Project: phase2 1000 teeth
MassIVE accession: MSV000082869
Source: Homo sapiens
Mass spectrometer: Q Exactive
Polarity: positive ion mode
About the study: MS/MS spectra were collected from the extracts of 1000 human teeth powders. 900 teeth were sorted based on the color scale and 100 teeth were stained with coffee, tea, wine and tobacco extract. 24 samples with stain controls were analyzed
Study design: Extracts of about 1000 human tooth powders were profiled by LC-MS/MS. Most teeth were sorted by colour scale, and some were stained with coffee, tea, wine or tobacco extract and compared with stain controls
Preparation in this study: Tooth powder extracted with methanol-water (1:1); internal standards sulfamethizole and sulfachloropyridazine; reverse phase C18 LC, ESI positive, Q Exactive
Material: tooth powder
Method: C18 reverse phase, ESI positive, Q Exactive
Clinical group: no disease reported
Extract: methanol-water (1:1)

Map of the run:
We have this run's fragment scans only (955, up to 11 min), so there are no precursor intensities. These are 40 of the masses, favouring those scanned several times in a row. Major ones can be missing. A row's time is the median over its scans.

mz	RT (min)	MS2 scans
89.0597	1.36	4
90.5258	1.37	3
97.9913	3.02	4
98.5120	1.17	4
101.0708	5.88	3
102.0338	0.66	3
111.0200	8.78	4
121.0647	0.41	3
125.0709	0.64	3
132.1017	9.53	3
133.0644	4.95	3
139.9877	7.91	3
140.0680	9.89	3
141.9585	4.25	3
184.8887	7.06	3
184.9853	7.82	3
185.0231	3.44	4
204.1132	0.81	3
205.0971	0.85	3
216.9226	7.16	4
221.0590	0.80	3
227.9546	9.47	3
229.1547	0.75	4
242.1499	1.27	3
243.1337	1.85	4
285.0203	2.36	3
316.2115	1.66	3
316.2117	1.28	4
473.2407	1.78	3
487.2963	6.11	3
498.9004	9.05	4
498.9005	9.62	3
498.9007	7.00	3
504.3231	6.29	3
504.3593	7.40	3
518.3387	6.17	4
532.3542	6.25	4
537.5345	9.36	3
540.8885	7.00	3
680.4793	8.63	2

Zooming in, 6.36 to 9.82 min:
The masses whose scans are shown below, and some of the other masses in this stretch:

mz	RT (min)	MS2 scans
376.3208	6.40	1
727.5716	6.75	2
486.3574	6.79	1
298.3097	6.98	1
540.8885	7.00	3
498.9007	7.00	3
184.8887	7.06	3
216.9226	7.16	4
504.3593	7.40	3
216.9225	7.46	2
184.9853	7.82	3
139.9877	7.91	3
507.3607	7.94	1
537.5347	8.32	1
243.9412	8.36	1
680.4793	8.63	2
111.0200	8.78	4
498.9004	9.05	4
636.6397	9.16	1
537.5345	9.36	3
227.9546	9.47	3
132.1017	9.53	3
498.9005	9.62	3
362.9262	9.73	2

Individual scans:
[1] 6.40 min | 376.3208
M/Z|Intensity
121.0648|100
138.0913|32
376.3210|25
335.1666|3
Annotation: Likely N-[2-(4-hydroxyphenyl)ethyl]hexadecanamide, CCCCCCCCCCCCCCCC(=O)NCCc1ccc(O)cc1 or a close isomer (C24H41NO2, [M+H]+). Class: Phenols.
Annotated peaks: 121.0648 = C8H9O+; 138.0913 = C8H12NO+; 376.3210 = precursor
Possible structures for C24H41NO2 [M+H]+ (probability): N-[2-(4-hydroxyphenyl)ethyl]hexadecanamide, CCCCCCCCCCCCCCCC(=O)NCCc1ccc(O)cc1, p=49%; not listed, p=51%

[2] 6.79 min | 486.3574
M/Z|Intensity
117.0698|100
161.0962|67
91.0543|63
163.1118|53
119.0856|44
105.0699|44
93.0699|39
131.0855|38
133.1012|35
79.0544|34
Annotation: Ion formula probably C30H48NO4+.
Annotated peaks: 79.0544 = C6H7+; 91.0543 = C7H7+; 93.0699 = C7H9+; 105.0699 = C8H9+; 117.0698 = C9H9+; 119.0856 = C9H11+; 131.0855 = C10H11+; 133.1012 = C10H13+; 161.0962 = C11H13O+; 163.1118 = C11H15O+

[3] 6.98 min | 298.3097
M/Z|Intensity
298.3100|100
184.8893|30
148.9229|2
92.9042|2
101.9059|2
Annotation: Ion formula C19H40NO+; adduct and structure open.

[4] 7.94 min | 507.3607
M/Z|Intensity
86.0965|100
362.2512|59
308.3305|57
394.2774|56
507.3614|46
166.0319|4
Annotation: Ranked ion formulas (unconfirmed): C29H51N2O3S+, score 0.51. The first would be C29H50N2O3S as [M+H]+. Under C29H51N2O3S+: assigned product ions: 394.2774 C23H40NO2S+, 362.2512 C22H36NOS+, 308.3305 C21H42N+, 86.0965 C5H12N+. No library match.

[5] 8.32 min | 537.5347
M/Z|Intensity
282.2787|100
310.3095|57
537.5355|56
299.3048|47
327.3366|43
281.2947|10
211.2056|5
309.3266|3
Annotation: [M+H]+ of C34H68N2O2; a weak lead is N-[2-(hexadecanoylamino)ethyl]hexadecanamide, CCCCCCCCCCCCCCCC(=O)NCCNC(=O)CCCCCCCCCCCCCCC or something close to it. Class: Fatty Acyls.
Annotated peaks: 211.2056 = C14H27O+; 281.2947 = C18H37N2+; 282.2787 = C18H36NO+; 299.3048 = C18H39N2O+; 310.3095 = C20H40NO+; 327.3366 = C20H43N2O+; 537.5355 = precursor

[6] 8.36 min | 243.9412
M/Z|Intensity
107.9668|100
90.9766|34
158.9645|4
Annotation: Reads as inorganic or metal-containing ion.

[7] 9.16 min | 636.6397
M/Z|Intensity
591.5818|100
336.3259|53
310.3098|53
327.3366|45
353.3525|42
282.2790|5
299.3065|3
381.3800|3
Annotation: Ion formula probably C40H82N3O2+.
Annotated peaks: 282.2790 = C18H36NO+; 310.3098 = C20H40NO+; 327.3366 = C20H43N2O+; 336.3259 = C22H42NO+; 353.3525 = C22H45N2O+; 591.5818 = C38H75N2O2+

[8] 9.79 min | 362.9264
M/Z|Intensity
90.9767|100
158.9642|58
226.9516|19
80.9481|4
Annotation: Reads as salt cluster ion.

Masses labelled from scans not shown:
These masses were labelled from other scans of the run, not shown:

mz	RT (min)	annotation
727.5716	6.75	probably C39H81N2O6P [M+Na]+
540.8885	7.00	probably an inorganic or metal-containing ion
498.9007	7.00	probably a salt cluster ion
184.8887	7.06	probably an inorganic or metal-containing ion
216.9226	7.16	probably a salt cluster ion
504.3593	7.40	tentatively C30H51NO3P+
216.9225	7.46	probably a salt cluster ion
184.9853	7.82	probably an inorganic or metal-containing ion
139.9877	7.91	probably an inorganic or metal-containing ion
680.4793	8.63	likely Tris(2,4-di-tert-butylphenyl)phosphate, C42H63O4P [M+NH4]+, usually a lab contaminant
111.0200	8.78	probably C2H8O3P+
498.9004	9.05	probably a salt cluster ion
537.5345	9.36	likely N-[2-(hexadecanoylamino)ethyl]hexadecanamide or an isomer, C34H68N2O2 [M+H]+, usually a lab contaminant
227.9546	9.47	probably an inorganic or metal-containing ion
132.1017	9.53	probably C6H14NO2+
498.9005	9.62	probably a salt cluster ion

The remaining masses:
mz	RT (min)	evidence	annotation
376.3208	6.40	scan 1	likely N-[2-(4-hydroxyphenyl)ethyl]hexadecanamide or an isomer, C24H41NO2 [M+H]+
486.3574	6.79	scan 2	tentatively C30H48NO4+
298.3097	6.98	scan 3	probably C19H40NO+
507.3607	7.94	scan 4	no label
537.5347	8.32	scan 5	tentatively N-[2-(hexadecanoylamino)ethyl]hexadecanamide or an isomer, C34H68N2O2 [M+H]+, usually a lab contaminant
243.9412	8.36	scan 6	probably an inorganic or metal-containing ion
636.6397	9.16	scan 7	tentatively C40H82N3O2+
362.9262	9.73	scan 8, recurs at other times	probably a salt cluster ion (perhaps background, or a peak's tail)